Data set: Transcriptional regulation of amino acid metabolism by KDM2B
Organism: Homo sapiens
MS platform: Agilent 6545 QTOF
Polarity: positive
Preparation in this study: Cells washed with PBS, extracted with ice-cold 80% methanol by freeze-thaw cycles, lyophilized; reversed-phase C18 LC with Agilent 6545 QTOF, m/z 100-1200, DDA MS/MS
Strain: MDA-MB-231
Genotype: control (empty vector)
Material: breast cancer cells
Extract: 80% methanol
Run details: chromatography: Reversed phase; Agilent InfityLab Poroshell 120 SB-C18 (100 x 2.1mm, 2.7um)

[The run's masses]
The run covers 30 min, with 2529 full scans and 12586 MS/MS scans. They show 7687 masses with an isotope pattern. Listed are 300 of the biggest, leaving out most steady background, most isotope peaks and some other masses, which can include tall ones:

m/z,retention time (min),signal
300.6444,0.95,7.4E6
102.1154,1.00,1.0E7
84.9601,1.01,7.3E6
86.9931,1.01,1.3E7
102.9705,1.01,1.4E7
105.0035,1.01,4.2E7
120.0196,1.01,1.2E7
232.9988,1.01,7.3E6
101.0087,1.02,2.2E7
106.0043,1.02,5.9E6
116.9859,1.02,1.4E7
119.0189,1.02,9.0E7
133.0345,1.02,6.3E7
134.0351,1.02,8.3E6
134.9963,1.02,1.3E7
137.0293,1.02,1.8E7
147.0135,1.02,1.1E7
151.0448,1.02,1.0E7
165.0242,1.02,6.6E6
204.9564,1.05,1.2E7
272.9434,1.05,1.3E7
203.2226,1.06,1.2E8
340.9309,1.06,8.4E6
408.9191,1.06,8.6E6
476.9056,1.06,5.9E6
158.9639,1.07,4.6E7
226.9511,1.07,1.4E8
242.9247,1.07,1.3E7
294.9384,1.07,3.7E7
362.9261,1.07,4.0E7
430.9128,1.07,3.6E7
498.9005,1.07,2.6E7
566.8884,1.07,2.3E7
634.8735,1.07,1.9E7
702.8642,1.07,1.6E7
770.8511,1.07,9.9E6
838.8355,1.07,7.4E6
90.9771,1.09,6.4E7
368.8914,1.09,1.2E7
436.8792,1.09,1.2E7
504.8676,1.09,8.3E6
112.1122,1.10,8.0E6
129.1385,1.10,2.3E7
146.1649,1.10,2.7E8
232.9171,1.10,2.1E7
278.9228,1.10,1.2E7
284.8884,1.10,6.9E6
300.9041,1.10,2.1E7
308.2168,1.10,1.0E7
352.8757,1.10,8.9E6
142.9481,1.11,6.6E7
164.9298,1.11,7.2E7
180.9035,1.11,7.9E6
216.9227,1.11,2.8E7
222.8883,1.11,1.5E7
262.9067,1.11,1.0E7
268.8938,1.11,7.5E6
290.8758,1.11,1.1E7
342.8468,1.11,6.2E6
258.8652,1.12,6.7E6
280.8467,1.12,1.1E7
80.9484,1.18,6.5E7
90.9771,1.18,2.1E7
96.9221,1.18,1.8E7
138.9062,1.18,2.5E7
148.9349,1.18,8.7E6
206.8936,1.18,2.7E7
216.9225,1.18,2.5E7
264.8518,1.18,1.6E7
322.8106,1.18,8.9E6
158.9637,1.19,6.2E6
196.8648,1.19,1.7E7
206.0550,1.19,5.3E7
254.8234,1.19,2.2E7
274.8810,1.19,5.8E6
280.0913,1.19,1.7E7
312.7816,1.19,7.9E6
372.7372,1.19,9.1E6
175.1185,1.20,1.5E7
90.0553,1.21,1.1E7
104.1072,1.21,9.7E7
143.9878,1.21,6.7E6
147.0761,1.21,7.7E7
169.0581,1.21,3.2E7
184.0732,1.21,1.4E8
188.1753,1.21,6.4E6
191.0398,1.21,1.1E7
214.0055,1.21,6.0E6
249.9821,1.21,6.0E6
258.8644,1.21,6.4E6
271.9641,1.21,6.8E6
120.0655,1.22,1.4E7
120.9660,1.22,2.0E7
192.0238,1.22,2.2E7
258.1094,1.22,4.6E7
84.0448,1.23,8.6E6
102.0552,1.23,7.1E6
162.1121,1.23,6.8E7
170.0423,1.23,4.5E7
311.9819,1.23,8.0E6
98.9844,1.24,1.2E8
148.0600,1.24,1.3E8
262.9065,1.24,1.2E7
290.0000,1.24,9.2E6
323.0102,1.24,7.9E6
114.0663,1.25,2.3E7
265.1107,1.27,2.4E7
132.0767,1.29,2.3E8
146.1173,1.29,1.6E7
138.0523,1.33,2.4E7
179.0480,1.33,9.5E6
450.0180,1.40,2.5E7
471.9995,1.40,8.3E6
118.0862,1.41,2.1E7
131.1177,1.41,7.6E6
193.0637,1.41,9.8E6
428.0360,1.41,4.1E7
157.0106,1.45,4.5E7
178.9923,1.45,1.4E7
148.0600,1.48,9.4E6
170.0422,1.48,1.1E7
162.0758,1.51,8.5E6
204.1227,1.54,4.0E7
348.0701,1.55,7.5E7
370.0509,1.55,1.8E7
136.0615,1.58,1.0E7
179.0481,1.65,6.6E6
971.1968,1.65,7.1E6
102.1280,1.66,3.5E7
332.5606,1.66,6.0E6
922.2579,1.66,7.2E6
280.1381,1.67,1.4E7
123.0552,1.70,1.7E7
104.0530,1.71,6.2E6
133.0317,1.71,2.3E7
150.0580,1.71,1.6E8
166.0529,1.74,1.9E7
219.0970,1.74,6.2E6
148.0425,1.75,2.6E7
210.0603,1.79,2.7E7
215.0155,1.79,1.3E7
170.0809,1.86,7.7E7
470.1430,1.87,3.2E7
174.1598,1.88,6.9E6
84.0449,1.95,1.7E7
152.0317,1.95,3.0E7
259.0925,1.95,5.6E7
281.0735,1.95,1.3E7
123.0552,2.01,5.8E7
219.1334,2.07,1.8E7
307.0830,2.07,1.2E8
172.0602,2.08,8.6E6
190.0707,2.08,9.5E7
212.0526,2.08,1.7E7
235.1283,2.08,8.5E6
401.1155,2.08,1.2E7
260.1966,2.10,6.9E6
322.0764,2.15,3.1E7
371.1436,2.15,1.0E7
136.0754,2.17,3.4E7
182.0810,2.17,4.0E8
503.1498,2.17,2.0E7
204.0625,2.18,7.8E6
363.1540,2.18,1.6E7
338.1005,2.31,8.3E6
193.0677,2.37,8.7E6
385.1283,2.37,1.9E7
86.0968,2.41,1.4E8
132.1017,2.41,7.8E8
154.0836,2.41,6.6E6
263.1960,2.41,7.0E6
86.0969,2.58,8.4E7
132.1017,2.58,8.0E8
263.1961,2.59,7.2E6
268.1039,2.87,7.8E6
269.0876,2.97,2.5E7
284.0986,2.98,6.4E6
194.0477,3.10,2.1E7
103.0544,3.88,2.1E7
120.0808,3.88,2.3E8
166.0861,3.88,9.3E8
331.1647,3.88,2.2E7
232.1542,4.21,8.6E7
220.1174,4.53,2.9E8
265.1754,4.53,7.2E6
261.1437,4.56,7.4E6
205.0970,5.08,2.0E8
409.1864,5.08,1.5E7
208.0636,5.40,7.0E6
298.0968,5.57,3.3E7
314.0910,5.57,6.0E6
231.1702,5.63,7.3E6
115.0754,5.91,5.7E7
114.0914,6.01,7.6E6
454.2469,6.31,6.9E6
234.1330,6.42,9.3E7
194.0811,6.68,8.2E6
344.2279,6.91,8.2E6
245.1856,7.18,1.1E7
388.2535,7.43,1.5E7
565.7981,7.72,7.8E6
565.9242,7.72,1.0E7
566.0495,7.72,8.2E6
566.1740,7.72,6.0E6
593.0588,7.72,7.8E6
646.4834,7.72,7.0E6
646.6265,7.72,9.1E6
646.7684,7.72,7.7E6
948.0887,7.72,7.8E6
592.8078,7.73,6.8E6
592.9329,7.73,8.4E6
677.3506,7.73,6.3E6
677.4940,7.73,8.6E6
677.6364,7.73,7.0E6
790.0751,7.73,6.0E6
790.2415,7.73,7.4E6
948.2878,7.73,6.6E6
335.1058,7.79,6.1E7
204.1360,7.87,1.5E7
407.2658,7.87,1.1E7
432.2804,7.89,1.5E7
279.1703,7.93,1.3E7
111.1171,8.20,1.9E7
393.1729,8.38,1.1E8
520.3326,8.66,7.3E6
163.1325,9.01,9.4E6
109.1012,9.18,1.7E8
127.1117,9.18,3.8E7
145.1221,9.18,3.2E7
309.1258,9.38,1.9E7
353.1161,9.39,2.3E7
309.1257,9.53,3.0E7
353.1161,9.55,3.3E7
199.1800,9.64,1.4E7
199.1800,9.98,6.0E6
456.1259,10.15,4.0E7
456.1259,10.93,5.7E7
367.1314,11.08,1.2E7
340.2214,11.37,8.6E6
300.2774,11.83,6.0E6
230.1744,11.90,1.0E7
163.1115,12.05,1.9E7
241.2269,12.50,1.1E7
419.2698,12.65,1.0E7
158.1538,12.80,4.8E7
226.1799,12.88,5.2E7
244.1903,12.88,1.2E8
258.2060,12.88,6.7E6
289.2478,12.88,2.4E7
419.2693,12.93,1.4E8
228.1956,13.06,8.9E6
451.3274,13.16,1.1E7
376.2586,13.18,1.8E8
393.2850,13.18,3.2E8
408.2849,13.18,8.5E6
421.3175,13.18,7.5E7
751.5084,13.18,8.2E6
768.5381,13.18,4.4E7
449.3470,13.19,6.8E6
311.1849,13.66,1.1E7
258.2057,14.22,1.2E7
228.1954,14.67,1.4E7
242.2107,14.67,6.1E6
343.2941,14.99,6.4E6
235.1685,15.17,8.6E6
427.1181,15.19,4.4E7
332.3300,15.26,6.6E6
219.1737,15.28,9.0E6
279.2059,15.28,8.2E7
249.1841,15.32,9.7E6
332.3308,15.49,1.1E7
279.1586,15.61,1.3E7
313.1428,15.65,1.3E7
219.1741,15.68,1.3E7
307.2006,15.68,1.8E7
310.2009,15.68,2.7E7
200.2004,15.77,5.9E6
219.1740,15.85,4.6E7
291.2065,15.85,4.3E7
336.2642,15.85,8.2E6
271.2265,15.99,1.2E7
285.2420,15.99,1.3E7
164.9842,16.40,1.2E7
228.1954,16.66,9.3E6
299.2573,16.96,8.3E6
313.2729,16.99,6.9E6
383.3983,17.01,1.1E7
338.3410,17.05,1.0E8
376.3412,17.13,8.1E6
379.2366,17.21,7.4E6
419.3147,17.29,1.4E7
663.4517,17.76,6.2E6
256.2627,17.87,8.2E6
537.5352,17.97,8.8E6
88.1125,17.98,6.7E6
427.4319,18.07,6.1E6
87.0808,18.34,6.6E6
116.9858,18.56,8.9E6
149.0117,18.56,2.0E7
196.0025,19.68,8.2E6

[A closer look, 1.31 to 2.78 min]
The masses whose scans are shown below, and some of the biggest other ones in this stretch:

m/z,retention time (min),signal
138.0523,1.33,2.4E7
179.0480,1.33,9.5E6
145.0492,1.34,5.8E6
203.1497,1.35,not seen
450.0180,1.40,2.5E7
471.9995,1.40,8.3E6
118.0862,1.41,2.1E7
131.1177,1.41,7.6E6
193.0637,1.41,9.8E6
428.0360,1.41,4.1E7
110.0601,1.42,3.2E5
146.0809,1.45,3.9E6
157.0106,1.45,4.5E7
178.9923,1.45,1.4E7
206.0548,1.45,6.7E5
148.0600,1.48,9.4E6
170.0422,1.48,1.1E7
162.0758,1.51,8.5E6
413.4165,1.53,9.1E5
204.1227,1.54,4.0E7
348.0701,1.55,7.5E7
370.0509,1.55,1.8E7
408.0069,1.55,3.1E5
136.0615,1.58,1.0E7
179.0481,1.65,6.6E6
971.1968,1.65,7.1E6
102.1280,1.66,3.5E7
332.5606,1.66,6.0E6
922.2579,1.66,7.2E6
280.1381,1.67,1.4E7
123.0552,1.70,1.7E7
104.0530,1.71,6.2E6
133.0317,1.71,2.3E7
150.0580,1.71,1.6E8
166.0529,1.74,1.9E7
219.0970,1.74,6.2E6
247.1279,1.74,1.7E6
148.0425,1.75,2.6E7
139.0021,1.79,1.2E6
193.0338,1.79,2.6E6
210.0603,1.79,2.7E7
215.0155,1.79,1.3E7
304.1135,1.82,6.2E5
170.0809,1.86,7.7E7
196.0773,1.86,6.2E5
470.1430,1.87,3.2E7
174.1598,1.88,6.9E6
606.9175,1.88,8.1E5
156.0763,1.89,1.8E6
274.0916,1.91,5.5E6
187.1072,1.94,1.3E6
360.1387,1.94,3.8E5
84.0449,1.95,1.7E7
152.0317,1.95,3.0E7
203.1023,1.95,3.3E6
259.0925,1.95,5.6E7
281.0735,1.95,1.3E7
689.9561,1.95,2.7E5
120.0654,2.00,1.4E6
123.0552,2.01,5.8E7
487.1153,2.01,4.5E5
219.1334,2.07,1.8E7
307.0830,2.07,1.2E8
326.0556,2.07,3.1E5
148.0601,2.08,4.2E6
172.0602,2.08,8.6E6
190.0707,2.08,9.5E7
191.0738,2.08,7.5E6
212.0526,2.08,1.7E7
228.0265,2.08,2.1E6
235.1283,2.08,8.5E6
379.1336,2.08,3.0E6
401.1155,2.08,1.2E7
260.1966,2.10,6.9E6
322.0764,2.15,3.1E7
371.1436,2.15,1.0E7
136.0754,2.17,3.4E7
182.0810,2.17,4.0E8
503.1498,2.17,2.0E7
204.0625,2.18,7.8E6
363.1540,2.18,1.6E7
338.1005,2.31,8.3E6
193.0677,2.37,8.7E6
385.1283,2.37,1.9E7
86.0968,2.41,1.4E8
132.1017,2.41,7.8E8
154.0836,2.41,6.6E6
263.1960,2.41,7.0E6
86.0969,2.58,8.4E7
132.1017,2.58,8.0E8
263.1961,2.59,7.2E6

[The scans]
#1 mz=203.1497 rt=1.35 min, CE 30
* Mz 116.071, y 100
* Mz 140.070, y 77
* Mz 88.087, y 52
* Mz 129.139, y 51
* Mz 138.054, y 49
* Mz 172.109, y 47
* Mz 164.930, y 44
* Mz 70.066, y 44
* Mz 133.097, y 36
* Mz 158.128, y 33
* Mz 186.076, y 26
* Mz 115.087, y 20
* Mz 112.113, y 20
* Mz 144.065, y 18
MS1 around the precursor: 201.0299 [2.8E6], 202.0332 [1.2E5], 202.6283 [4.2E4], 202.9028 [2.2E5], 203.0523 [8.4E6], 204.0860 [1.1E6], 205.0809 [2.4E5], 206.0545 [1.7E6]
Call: Ion C8H19N4O2+, likely [M+H]+ of C8H18N4O2; structure open. (p = 0.72). Likely class: Carboxylic acids and derivatives.
Peak assignments: 70.066 = C4H8N+; 88.087 = C3H10N3+; 112.113 = C7H14N+ (loss of CH5N3O2); 115.087 = C5H11N2O+ (loss of C3H8N2O); 116.071 = C5H10NO2+ (loss of C3H9N3); 129.139 = C7H17N2+ (loss of CH2N2O2); 133.097 = C5H13N2O2+ (loss of C3H6N2); 158.128 = C7H16N3O+ (loss of CH3NO); 172.109 = C7H14N3O2+ (loss of CH5N)
Possible structures for C8H18N4O2 [M+H]+ (probability): Symmetric dimethylarginine, CN=C(NC)NCCCC(N)C(=O)O 0.10; other 0.90

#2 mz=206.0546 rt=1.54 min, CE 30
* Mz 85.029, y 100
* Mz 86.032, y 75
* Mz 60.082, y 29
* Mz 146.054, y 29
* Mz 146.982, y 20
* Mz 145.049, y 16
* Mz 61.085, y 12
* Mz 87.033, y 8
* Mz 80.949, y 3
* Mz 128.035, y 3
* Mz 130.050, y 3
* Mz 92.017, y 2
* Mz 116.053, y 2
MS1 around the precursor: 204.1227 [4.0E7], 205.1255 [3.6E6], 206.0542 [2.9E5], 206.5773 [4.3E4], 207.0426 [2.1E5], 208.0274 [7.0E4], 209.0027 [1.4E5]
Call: Ion formula probably C5H14NNaO4P+.

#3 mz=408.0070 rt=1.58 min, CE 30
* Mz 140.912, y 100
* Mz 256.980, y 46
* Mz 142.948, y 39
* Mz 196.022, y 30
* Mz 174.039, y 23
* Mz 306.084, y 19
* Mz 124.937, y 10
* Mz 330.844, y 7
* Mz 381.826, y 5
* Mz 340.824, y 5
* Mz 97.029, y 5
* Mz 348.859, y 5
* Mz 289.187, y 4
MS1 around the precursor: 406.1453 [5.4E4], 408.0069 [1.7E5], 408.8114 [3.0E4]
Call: The ion is C10H13KN5NaO7P+. This ion alone may not settle the call.

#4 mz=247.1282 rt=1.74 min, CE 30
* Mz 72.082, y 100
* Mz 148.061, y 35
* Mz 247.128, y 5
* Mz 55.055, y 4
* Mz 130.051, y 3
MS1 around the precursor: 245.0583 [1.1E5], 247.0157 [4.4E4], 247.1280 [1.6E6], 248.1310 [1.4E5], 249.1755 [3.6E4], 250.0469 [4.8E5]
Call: Val-Glu, C10H18N2O5, [M+H]+, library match (level 2). SMILES C(=O)(O)C(CCC(=O)O)NC(=O)C(N)C(C)C. (Carboxylic acids and derivatives).
Peak assignments: 55.055 = C4H7+; 72.082 = C4H10N+ valine immonium; 130.051 = C5H8NO3+; 148.061 = C5H10NO4+ (piece *NC(CCC(=O)O)C(=O)O); 247.128 = C10H19N2O5+ (precursor)

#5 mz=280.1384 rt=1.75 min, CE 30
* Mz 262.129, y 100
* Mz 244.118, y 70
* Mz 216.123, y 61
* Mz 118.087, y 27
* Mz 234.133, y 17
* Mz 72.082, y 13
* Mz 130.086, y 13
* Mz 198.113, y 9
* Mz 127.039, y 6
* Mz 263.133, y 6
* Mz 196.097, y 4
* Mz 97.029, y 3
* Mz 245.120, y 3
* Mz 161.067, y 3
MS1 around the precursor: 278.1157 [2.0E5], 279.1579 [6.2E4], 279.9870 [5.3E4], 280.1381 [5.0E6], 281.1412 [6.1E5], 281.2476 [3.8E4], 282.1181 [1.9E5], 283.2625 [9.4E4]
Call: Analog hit: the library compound | CC(C)CC(NC(C=O)C(O)C(O)C(O)CO)C(=O)O | [M+H]+ | delta -14.0157 | -CH2. That gives C11H21NO7 ([M+H]+). Suggests one CH2 fewer (demethylated form or lower homolog). Treat the relationship as a lead only.
Peak assignments: 72.082 = C4H10N+; 97.029 = C5H5O2+; 118.087 = C5H12NO2+; 127.039 = C6H7O3+; 196.097 = C10H14NO3+; 198.113 = C10H16NO3+; 216.123 = C10H18NO4+ (loss of CH2O2 + H2O); 244.118 = C11H18NO5+ (loss of 2 H2O); 262.129 = C11H20NO6+ (loss of H2O)

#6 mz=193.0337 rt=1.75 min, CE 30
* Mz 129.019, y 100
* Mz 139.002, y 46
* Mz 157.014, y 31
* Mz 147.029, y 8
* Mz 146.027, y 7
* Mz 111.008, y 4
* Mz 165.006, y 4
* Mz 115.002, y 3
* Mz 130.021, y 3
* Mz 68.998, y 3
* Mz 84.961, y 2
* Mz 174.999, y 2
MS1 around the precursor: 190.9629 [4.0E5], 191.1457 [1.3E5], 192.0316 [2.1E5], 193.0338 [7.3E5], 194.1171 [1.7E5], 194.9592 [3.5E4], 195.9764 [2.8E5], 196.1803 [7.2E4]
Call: C6H8O7, seen as [M+H]+. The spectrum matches Citric acid, O=C(O)CC(O)(CC(=O)O)C(=O)O (MSI level 2). Class: Carboxylic acids and derivatives.
Peak assignments: 68.998 = C3HO2+; 111.008 = C5H3O3+; 115.002 = C4H3O4+ (loss of C2H6O3); 129.019 = C5H5O4+ (loss of CH2O2 + H2O); 147.029 = C5H7O5+ (loss of CH2O2); 157.014 = C6H5O5+ (loss of 2 H2O)

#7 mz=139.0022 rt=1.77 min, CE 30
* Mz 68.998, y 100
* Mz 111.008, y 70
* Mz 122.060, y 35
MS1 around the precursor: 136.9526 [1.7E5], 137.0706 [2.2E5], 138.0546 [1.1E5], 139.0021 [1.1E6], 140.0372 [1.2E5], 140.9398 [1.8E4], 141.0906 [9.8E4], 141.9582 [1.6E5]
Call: Appears at about the same time as scan 6, which has this ion among its fragments, so it may be a piece broken off in the ion source. Without that clue: The ion is C6H3O4+. (p = 0.99).
Peak assignments: 68.998 = C3HO2+ (loss of C3H2O2); 111.008 = C5H3O3+ (loss of CO)

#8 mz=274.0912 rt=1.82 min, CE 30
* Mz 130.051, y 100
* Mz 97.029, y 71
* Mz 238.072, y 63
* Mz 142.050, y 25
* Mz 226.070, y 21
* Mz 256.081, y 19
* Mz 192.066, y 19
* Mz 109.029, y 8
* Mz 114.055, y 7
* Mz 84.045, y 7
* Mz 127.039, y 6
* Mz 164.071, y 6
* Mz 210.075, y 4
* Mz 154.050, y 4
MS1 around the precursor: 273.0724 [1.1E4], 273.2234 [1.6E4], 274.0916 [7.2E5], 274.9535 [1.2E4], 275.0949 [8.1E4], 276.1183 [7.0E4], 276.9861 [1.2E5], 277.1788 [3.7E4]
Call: The ion is C11H16NO7+. (p = 0.99). Likely class: Carboxylic acids and derivatives.
Peak assignments: 84.045 = C4H6NO+; 97.029 = C5H5O2+; 109.029 = C6H5O2+; 114.055 = C5H8NO2+; 127.039 = C6H7O3+; 130.051 = C5H8NO3+; 142.050 = C6H8NO3+; 154.050 = C7H8NO3+; 164.071 = C9H10NO2+; 192.066 = C10H10NO3+; 238.072 = C11H12NO5+ (loss of 2 H2O)
Possible structures for C11H17NO8 [M+H-H2O]+ (probability): N-Fructosyl pyroglutamate, O=C(O)C1CCC(=O)N1CC1(O)OC(CO)C(O)C1O 0.12; O=C(O)C1CCC(=O)N1CC1(O)OCC(O)C(O)C1O 0.07; O=C(CN1C(=O)CCC1C(=O)O)C(O)C(O)C(O)CO 0.04; other 0.77

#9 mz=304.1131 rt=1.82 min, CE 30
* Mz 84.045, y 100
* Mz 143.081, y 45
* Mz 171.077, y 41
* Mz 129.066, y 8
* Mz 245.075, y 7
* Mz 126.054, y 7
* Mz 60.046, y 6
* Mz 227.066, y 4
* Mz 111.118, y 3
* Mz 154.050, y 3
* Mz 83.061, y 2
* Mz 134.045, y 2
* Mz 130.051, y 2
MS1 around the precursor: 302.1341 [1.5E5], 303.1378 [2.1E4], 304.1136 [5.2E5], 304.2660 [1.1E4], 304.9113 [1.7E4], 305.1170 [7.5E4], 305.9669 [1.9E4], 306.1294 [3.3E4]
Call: Ion C11H18N3O7+, likely [M+H]+ of C11H17N3O7; structure open. (p = 0.99). Likely class: Carboxylic acids and derivatives.
Peak assignments: 60.046 = C2H6NO+; 84.045 = C4H6NO+; 126.054 = C6H8NO2+; 129.066 = C5H9N2O2+; 143.081 = C6H11N2O2+; 171.077 = C7H11N2O3+; 227.066 = C9H11N2O5+ (loss of C2H7NO2)
Possible structures for C11H17N3O7 [M+H]+ (probability): CC(=O)NC(CCC(N)=O)C(=O)NC(CC(=O)O)C(=O)O (in silico) 0.16; CC(=O)NC(=O)CCC(N)C(=O)NC(CC(=O)O)C(=O)O (in silico) 0.05; other 0.79

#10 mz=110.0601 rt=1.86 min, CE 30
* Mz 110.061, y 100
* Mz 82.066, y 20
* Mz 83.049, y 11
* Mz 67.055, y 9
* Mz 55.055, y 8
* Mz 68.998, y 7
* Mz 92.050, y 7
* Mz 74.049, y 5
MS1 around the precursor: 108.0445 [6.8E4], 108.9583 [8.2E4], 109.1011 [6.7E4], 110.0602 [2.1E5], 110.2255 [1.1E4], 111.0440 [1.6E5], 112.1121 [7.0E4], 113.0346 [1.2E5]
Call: The ion is C6H8NO+. (p = 0.97).
Peak assignments: 55.055 = C4H7+ (loss of C2HNO); 67.055 = C5H7+ (loss of HNCO); 82.066 = C5H8N+ (loss of CO); 83.049 = C5H7O+ (loss of HCN); 92.050 = C6H6N+ (loss of H2O); 110.061 = C6H8NO+ (precursor)

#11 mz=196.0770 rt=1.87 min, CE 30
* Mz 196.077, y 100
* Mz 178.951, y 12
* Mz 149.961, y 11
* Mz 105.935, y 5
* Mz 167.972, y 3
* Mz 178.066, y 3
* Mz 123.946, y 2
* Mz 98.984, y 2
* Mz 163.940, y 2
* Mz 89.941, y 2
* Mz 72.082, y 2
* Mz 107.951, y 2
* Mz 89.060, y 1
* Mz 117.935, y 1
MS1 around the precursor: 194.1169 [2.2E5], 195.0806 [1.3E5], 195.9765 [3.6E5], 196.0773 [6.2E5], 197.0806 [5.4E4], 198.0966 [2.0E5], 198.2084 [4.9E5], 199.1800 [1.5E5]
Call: Low-mass fragments fit 89.060 C4H9O2+.

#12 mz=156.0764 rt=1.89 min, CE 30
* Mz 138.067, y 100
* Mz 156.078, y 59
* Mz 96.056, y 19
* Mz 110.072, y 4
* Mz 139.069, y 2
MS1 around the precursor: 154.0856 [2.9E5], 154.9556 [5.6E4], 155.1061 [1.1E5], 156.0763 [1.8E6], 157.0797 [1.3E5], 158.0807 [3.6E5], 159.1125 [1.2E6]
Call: Ion C6H10N3O2+, likely [M+H]+ of C6H9N3O2; structure open. (p = 0.99).
Peak assignments: 96.056 = C4H6N3+ (loss of C2H4O2); 138.067 = C6H8N3O+ (loss of H2O); 156.078 = C6H10N3O2+ (precursor)
Possible structures for C6H9N3O2 [M+H]+ (probability): 3-(2-amino-1H-imidazol-5-yl)propanoic acid, Nc1ncc(CCC(=O)O)[nH]1 0.23; other 0.77

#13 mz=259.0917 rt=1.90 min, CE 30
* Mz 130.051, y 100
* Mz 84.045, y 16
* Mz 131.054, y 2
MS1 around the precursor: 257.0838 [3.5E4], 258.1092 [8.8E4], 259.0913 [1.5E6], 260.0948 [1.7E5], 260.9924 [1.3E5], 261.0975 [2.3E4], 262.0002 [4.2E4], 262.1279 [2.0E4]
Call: The ion is C10H15N2O6+. (p = 1.00). Likely class: Carboxylic acids and derivatives.
Peak assignments: 84.045 = C4H6NO+; 130.051 = C5H8NO3+

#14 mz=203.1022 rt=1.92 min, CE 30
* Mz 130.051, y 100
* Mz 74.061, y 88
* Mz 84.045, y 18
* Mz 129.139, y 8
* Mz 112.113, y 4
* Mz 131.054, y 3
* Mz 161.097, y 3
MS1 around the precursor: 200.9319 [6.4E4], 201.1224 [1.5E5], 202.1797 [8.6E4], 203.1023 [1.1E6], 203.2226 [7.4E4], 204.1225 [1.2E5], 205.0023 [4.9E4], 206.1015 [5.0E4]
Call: The ion is C8H15N2O4+. (p = 0.99). Likely class: Carboxylic acids and derivatives.
Peak assignments: 74.061 = C3H8NO+; 84.045 = C4H6NO+; 112.113 = C7H14N+ (loss of CHNO4); 130.051 = C5H8NO3+ (loss of C3H7NO)

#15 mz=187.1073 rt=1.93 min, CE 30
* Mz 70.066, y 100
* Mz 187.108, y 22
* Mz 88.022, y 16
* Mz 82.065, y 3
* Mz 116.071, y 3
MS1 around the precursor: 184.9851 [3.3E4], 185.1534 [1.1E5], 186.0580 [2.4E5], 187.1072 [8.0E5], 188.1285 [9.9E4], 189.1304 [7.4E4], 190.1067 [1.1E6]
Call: Ion C8H15N2O3+, likely [M+H]+ of C8H14N2O3; structure open. (p = 0.95). Likely class: Carboxylic acids and derivatives.
Peak assignments: 70.066 = C4H8N+; 187.108 = C8H15N2O3+ (precursor)
Possible structures for C8H14N2O3 [M+H]+ (probability): H-pro-ala-oh, CC(NC(=O)C1CCCN1)C(=O)O 0.41; other 0.59

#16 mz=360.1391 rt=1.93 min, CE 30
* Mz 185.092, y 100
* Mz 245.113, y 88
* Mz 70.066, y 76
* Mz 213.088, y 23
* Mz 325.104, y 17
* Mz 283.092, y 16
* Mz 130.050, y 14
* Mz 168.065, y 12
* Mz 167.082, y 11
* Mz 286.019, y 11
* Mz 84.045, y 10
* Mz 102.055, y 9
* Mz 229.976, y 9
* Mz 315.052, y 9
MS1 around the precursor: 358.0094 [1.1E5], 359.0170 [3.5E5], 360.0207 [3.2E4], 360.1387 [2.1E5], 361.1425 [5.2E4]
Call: Ion C14H22N3O8+, likely [M+H]+ of C14H21N3O8; structure open. (p = 0.97).
Peak assignments: 70.066 = C4H8N+; 84.045 = C4H6NO+; 102.055 = C4H8NO2+; 130.050 = C5H8NO3+; 167.082 = C8H11N2O2+; 168.065 = C8H10NO3+; 185.092 = C8H13N2O3+; 213.088 = C9H13N2O4+; 325.104 = C14H17N2O7+ (loss of H2O + NH3)
Possible structures for C14H21N3O8 [M+H]+ (probability): Asp-Pro-Glu, NC(CC(=O)O)C(=O)N1CCCC1C(=O)NC(CCC(=O)O)C(=O)O 0.51; other 0.49

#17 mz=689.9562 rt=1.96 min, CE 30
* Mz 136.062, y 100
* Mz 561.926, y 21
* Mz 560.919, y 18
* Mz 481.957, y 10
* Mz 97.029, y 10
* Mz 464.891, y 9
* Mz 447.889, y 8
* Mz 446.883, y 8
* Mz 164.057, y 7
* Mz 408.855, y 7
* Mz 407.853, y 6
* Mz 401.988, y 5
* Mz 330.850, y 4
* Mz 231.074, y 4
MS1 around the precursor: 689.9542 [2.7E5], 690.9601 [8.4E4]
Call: Low-mass fragments fit 164.057 C6H6N5O+, 136.062 C5H6N5+, 97.029 C5H5O2+.

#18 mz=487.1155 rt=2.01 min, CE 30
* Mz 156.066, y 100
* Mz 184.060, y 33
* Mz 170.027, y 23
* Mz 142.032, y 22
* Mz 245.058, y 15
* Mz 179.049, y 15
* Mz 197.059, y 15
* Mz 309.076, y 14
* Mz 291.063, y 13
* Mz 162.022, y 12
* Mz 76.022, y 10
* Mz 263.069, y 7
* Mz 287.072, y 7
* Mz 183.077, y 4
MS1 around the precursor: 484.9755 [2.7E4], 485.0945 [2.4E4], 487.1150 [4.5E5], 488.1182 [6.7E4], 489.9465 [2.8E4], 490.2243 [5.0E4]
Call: Ion C15H27N4O10S2+, likely [M+H]+ of C15H26N4O10S2; structure open. (p = 0.99). Likely class: Carboxylic acids and derivatives.
Peak assignments: 76.022 = C2H6NS+; 142.032 = C6H8NOS+; 156.066 = C7H10NO3+; 183.077 = C8H11N2O3+; 184.060 = C8H10NO4+; 197.059 = C5H13N2O4S+; 287.072 = C7H15N2O10+; 309.076 = C10H17N2O7S+
Possible structures for C15H26N4O10S2 [M+H]+ (probability): CC(NC(CCC(=O)NC(CS)C(=O)NCC(=O)O)C(=O)O)C(=O)NCCS(=O)(=O)O (in silico) 0.19; other 0.81

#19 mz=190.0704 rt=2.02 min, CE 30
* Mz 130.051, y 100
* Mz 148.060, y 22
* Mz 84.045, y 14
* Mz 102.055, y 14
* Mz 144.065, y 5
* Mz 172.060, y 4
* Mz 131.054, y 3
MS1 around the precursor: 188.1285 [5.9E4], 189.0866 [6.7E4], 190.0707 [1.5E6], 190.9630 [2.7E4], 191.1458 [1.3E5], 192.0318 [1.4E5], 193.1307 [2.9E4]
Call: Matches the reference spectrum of N-acetyl-dl-glutamic acid. Formula C7H11NO5, ion [M+H]+, structure CC(=O)NC(CCC(=O)O)C(=O)O. (Carboxylic acids and derivatives).
Peak assignments: 84.045 = C4H6NO+; 102.055 = C4H8NO2+ (loss of C3H4O3); 130.051 = C5H8NO3+ (piece *CC(NC(C)=O)C(=O)O); 144.065 = C6H10NO3+ (loss of CH2O2)

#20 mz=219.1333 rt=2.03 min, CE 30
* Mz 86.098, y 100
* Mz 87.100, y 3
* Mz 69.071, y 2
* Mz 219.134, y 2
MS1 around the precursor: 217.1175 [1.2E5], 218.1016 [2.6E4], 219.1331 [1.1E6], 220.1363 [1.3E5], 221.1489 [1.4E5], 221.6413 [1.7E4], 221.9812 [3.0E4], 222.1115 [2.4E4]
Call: Ion C9H19N2O4+, likely [M+H]+ of C9H18N2O4; structure open. (p = 0.93). Likely class: Carboxylic acids and derivatives. A better scan would help confirm this.
Peak assignments: 86.098 = C5H12N+; 219.134 = C9H19N2O4+ (precursor)

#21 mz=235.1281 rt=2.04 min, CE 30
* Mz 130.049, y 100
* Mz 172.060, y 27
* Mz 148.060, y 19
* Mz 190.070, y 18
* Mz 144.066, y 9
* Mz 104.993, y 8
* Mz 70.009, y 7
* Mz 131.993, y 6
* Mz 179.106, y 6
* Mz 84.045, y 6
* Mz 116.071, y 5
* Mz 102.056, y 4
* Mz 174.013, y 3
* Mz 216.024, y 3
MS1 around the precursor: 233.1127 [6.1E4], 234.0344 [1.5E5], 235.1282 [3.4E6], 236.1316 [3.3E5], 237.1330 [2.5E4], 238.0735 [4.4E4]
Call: [M+NH4]+ of C9H15NO5, probably 2-(butanoylamino)pentanedioic acid, CCCC(=O)NC(CCC(=O)O)C(=O)O. (p = 0.79). Likely class: Carboxylic acids and derivatives.
Peak assignments: 84.045 = C4H6NO+; 102.056 = C4H8NO2+; 116.071 = C5H10NO2+; 130.049 = C5H8NO3+; 144.066 = C6H10NO3+ (piece *C(NC(=O)CCC)C(=O)O)
Possible structures for C9H15NO5 [M+NH4]+ (probability): 2-(butanoylamino)pentanedioic acid, CCCC(=O)NC(CCC(=O)O)C(=O)O 0.79; other 0.21

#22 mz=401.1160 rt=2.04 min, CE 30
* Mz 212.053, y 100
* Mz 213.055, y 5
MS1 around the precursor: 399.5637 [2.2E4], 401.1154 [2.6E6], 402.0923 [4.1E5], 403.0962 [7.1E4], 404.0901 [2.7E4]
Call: Appears at about the same time as scan 19, and together they fit one molecule, C7H11NO5, as [M+H]+ there and [2M+Na]+ here. Tentatively N-acetyl-dl-glutamic acid, CC(=O)NC(CCC(=O)O)C(=O)O or a related isomer (C7H11NO5, [2M+Na]+). (p = 0.55). Likely class: Carboxylic acids and derivatives. This ion alone may not settle the call.
Peak assignments: 212.053 = C7H11NNaO5+

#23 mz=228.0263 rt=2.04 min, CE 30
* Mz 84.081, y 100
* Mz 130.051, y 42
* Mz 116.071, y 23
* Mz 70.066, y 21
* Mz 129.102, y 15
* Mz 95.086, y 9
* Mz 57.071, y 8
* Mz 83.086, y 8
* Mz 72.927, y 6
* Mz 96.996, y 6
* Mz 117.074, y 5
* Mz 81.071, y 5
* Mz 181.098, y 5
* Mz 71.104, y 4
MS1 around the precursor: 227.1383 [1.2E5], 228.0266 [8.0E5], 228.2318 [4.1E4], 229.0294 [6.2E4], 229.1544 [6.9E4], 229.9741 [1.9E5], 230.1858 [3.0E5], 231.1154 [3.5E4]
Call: Comes out with scan 19, and the two masses fit one molecule, C7H11NO5, as [M+H]+ there and [M+K]+ here. [M+K]+ of C7H11NO5, probably N-acetyl-dl-glutamic acid, CC(=O)NC(CCC(=O)O)C(=O)O. (p = 0.79). Likely class: Carboxylic acids and derivatives.
Peak assignments: 57.071 = C4H9+; 70.066 = C4H8N+; 81.071 = C6H9+; 84.081 = C5H10N+; 116.071 = C5H10NO2+; 130.051 = C5H8NO3+ (piece *CC(NC(C)=O)C(=O)O)
Possible structures for C7H11NO5 [M+K]+ (probability): N-acetyl-dl-glutamic acid, CC(=O)NC(CCC(=O)O)C(=O)O 0.79; other 0.21

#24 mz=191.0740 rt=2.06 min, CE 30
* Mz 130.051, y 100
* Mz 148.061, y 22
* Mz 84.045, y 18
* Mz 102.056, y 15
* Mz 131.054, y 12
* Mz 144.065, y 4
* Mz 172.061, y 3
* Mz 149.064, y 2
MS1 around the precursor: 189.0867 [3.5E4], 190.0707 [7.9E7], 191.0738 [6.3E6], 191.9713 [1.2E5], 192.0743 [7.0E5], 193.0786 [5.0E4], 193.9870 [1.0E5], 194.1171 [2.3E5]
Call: [M+H]+ of C7H11NO5, probably N-acetyl-dl-glutamic acid, CC(=O)NC(CCC(=O)O)C(=O)O. (p = 0.85) Likely class: Carboxylic acids and derivatives. What was isolated is the M+1 isotope of that ion.

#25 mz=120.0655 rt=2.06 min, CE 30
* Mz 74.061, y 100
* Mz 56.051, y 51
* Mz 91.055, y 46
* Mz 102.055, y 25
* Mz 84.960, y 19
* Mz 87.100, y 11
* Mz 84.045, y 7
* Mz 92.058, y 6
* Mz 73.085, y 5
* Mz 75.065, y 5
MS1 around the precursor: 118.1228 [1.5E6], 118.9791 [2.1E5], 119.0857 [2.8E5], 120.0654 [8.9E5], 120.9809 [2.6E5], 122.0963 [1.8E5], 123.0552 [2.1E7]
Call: [M+H]+ of C4H9NO3, probably threonine, CC(O)C(N)C(=O)O. (p = 0.78). Likely class: Carboxylic acids and derivatives.
Peak assignments: 56.051 = C3H6N+ (loss of CH2O2 + H2O); 74.061 = C3H8NO+ (loss of CH2O2); 84.045 = C4H6NO+ (loss of 2 H2O); 102.055 = C4H8NO2+ (loss of H2O)
Possible structures for C4H9NO3 [M+H]+ (probability): threonine, CC(O)C(N)C(=O)O 0.78; Homoserine, NC(CCO)C(=O)O 0.04; other 0.18

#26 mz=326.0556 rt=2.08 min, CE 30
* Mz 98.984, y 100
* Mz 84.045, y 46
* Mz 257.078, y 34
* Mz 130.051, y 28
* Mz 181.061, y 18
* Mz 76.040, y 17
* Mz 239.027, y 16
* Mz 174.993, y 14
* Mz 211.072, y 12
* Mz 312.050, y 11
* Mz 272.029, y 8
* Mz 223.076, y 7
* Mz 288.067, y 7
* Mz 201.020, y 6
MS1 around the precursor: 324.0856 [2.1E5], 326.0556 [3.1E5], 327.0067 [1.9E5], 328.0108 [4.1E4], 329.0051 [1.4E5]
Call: Low-mass fragments fit 130.051 C5H8NO3+, 76.040 C2H6NO2+.

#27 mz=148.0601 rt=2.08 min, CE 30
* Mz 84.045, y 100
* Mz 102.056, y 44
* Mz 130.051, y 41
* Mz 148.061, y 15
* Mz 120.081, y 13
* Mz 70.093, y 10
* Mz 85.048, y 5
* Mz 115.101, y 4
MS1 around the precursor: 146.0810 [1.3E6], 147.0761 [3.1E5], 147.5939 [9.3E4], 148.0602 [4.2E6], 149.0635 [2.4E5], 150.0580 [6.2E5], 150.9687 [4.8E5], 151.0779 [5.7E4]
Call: The ion is C5H10NO4+. (p = 1.00). Likely class: Carboxylic acids and derivatives. May be an in-source fragment.
Peak assignments: 84.045 = C4H6NO+ (loss of CH2O2 + H2O); 102.056 = C4H8NO2+ (loss of CH2O2); 130.051 = C5H8NO3+ (loss of H2O); 148.061 = C5H10NO4+ (precursor)

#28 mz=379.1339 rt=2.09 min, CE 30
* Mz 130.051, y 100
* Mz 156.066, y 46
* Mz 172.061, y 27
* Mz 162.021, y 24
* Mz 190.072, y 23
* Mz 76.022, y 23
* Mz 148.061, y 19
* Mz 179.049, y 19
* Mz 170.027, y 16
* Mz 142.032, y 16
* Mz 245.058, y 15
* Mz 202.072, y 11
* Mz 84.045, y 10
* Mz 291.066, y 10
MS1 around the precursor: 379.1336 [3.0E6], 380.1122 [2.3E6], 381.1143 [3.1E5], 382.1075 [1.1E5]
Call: Appears at about the same time as scan 19, and together they fit one molecule, C7H11NO5, as [M+H]+ there and [2M+H]+ here. So this ion is probably C14H23N2O10+.
Peak assignments: 84.045 = C4H6NO+; 130.051 = C5H8NO3+; 148.061 = C5H10NO4+; 156.066 = C7H10NO3+; 172.061 = C7H10NO4+; 179.049 = C13H7O+; 190.072 = C7H12NO5+; 202.072 = C8H12NO5+

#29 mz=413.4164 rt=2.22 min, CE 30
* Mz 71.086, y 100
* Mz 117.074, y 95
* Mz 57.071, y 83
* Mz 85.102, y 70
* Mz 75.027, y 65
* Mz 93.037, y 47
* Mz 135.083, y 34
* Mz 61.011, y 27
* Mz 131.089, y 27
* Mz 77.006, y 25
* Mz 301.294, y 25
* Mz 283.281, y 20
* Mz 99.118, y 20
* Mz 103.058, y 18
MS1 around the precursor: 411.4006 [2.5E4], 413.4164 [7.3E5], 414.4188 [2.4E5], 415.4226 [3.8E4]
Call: Low-mass fragments fit 99.118 C7H15+, 85.102 C6H13+, 71.086 C5H11+.

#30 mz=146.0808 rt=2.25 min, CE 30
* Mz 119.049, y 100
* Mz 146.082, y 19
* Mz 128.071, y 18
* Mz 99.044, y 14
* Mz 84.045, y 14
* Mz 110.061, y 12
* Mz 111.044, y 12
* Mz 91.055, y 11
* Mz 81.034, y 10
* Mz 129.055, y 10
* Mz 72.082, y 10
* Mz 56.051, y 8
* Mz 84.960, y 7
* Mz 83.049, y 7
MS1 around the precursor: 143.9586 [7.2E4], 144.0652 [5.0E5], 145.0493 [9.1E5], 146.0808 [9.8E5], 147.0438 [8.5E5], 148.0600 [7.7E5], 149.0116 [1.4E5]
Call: The ion is C6H12NO3+. Some main peaks are unassigned, so the spectrum may be mixed.

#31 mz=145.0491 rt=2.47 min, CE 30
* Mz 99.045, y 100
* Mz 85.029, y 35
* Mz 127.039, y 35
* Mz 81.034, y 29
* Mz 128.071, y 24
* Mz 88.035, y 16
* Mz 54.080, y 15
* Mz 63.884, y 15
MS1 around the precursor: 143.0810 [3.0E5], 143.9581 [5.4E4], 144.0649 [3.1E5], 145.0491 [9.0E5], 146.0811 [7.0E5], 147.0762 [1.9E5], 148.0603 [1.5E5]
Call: The ion is C6H9O4+. May be an in-source fragment. (p = 1.00).
Peak assignments: 81.034 = C5H5O+ (loss of CH2O2 + H2O); 85.029 = C4H5O2+ (loss of C2H4O2); 99.045 = C5H7O2+ (loss of CH2O2); 127.039 = C6H7O3+ (loss of H2O)

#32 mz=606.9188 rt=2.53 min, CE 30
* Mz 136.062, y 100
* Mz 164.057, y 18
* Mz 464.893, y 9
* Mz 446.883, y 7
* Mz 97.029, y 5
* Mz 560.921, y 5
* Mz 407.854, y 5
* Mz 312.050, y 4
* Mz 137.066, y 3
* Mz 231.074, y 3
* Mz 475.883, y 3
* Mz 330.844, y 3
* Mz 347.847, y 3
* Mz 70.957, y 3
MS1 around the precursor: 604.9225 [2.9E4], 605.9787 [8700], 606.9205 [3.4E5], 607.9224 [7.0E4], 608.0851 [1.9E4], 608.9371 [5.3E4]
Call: Low-mass fragments fit 164.057 C6H6N5O+, 136.062 C5H6N5+, 97.029 C5H5O2+.

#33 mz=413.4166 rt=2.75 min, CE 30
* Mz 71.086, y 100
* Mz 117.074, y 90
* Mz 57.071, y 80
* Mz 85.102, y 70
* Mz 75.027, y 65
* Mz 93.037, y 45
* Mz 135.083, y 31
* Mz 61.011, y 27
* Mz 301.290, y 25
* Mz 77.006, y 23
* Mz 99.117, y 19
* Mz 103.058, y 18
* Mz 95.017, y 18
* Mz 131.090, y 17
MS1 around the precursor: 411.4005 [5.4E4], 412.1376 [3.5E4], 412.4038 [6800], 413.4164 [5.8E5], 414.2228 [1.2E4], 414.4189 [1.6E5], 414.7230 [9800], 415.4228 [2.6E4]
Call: Low-mass fragments fit 99.117 C7H15+, 85.102 C6H13+, 71.086 C5H11+.

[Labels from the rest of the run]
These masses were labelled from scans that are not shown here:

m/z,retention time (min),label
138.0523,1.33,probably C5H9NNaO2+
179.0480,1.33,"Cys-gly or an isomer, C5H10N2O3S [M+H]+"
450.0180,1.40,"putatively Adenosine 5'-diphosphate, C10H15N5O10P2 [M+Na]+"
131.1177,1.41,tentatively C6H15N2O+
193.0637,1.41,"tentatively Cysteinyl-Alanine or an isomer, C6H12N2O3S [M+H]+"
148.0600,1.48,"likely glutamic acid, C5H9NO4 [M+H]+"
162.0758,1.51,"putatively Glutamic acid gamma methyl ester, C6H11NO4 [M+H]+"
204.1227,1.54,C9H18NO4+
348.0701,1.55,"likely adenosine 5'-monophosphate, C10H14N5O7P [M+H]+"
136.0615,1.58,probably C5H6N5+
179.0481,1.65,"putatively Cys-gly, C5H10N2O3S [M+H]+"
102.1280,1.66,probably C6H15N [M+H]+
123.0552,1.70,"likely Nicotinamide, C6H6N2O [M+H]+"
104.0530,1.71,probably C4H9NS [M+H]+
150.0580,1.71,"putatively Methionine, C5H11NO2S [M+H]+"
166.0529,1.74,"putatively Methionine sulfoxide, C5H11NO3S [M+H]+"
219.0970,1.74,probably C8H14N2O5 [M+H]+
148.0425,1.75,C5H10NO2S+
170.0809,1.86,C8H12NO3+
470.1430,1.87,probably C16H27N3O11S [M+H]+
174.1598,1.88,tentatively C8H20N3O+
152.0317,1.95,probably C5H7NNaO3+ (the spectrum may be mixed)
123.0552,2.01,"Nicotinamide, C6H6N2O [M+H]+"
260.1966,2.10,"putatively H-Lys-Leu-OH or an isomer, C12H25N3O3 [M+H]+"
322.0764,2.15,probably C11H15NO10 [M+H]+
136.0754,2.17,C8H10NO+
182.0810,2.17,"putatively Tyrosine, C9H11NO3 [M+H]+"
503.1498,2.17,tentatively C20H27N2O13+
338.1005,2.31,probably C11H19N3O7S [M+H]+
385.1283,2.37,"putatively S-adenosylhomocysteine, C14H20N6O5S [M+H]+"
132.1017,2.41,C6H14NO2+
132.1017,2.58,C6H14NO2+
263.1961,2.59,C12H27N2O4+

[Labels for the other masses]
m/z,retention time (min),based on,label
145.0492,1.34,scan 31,C6H9O4+
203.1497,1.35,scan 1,"probably C8H18N4O2 [M+H]+ (not in the survey scan, so doubtful)"
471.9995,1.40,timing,probably [M+2Na-H]+ of the molecule that gives 450.0180 (putatively Adenosine 5'-diphosphate)
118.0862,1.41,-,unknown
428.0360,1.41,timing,probably [M+H]+ of the molecule that gives 450.0180 (putatively Adenosine 5'-diphosphate)
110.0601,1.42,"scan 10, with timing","C6H8NO+, probably an in-source fragment of the molecule that gives 146.0809 (C6H12NO3+)"
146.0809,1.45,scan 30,probably C6H12NO3+ (the spectrum may be mixed)
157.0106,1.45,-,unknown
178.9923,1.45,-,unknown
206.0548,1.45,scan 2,tentatively C5H14NNaO4P+
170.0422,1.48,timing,probably [M+Na]+ of the molecule that gives 148.0600 (likely glutamic acid)
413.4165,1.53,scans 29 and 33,unknown
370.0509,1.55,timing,probably [M+Na]+ of the molecule that gives 348.0701 (likely adenosine 5'-monophosphate)
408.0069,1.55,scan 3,probably C10H13KN5NaO7P+
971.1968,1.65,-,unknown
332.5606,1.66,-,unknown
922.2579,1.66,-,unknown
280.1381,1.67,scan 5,probably C11H21NO7 [M+H]+
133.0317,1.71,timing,probably [M+H-NH3]+ of the molecule that gives 150.0580 (putatively Methionine)
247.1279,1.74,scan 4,"putatively Val-Glu, C10H18N2O5 [M+H]+"
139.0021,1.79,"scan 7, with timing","C6H3O4+, probably an in-source fragment of the molecule that gives 193.0338 (putatively Citric acid)"
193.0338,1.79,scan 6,"putatively Citric acid, C6H8O7 [M+H]+"
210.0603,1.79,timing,probably [M+NH4]+ of the molecule that gives 193.0338 (putatively Citric acid)
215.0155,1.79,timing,probably [M+Na]+ of the molecule that gives 193.0338 (putatively Citric acid)
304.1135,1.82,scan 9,probably C11H17N3O7 [M+H]+
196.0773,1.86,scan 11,unknown
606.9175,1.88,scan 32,unknown
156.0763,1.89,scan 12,probably C6H9N3O2 [M+H]+
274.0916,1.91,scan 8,C11H16NO7+
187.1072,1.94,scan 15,probably C8H14N2O3 [M+H]+
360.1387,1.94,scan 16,probably C14H21N3O8 [M+H]+
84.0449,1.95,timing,probably [M+H-2H2O]+ of the molecule that gives 120.0654 (likely threonine)
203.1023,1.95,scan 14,C8H15N2O4+
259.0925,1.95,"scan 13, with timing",probably [2M+H]+ of the molecule that gives 152.0317 (C5H7NO3)
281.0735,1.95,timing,probably [2M+Na]+ of the molecule that gives 152.0317 (C5H7NO3)
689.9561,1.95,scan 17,unknown
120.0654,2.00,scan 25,"likely threonine, C4H9NO3 [M+H]+"
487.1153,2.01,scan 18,probably C15H26N4O10S2 [M+H]+
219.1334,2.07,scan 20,probably C9H18N2O4 [M+H]+
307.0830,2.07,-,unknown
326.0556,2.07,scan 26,unknown
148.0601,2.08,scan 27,C5H10NO4+
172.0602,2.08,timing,probably [M+H-H2O]+ of the molecule that gives 190.0707 (putatively N-acetyl-dl-glutamic acid)
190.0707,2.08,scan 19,"putatively N-acetyl-dl-glutamic acid, C7H11NO5 [M+H]+"
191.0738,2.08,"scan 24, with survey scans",probably an isotope peak of 190.0707
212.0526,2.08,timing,probably [M+Na]+ of the molecule that gives 190.0707 (putatively N-acetyl-dl-glutamic acid)
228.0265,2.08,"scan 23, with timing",probably [M+K]+ of the molecule that gives 190.0707 (putatively N-acetyl-dl-glutamic acid)
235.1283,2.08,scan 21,"likely 2-(butanoylamino)pentanedioic acid, C9H15NO5 [M+NH4]+"
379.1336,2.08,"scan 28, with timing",probably [2M+H]+ of the molecule that gives 190.0707 (putatively N-acetyl-dl-glutamic acid)
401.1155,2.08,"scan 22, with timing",probably [2M+Na]+ of the molecule that gives 190.0707 (putatively N-acetyl-dl-glutamic acid)
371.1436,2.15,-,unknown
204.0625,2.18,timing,probably [M+Na]+ of the molecule that gives 182.0810 (putatively Tyrosine)
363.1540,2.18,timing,probably [2M+H]+ of the molecule that gives 182.0810 (putatively Tyrosine)
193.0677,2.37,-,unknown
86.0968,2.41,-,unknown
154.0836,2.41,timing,probably [M+Na]+ of the molecule that gives 132.1017 (C6H13NO2)
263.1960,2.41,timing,probably [2M+H]+ of the molecule that gives 132.1017 (C6H13NO2)
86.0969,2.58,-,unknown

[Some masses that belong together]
- At 1.40 min, 3 masses probably come from one molecule, putatively Adenosine 5'-diphosphate (C10H15N5O10P2): 450.0180 [M+Na]+, 428.0360 [M+H]+ and 471.9995 [M+2Na-H]+.
- At 1.48 min, 2 masses probably come from one molecule, likely glutamic acid (C5H9NO4): 148.0600 [M+H]+ and 170.0422 [M+Na]+.
- At 1.55 min, 2 masses probably come from one molecule, likely adenosine 5'-monophosphate (C10H14N5O7P): 348.0701 [M+H]+ and 370.0509 [M+Na]+.
- At 1.71 min, 2 masses probably come from one molecule, putatively Methionine (C5H11NO2S): 150.0580 [M+H]+ and 133.0317 [M+H-NH3]+.
- At 1.79 min, 4 masses probably come from one molecule, putatively Citric acid (C6H8O7): 193.0338 [M+H]+, 215.0155 [M+Na]+, 210.0603 [M+NH4]+ and 139.0021 fragment.
- At 1.95 min, 3 masses probably come from one molecule, C5H7NO3: 152.0317 [M+Na]+, 259.0925 [2M+H]+ and 281.0735 [2M+Na]+.
- At 2.00 min, 2 masses probably come from one molecule, likely threonine (C4H9NO3): 120.0654 [M+H]+ and 84.0449 [M+H-2H2O]+.
- At 2.08 min, 6 masses probably come from one molecule, putatively N-acetyl-dl-glutamic acid (C7H11NO5): 190.0707 [M+H]+, 212.0526 [M+Na]+, 228.0265 [M+K]+, 172.0602 [M+H-H2O]+, 379.1336 [2M+H]+ and 401.1155 [2M+Na]+.
- At 2.17 min, 3 masses probably come from one molecule, putatively Tyrosine (C9H11NO3): 182.0810 [M+H]+, 204.0625 [M+Na]+ and 363.1540 [2M+H]+.
- At 2.41 min, 3 masses probably come from one molecule, C6H13NO2: 132.1017 [M+H]+, 154.0836 [M+Na]+ and 263.1960 [2M+H]+.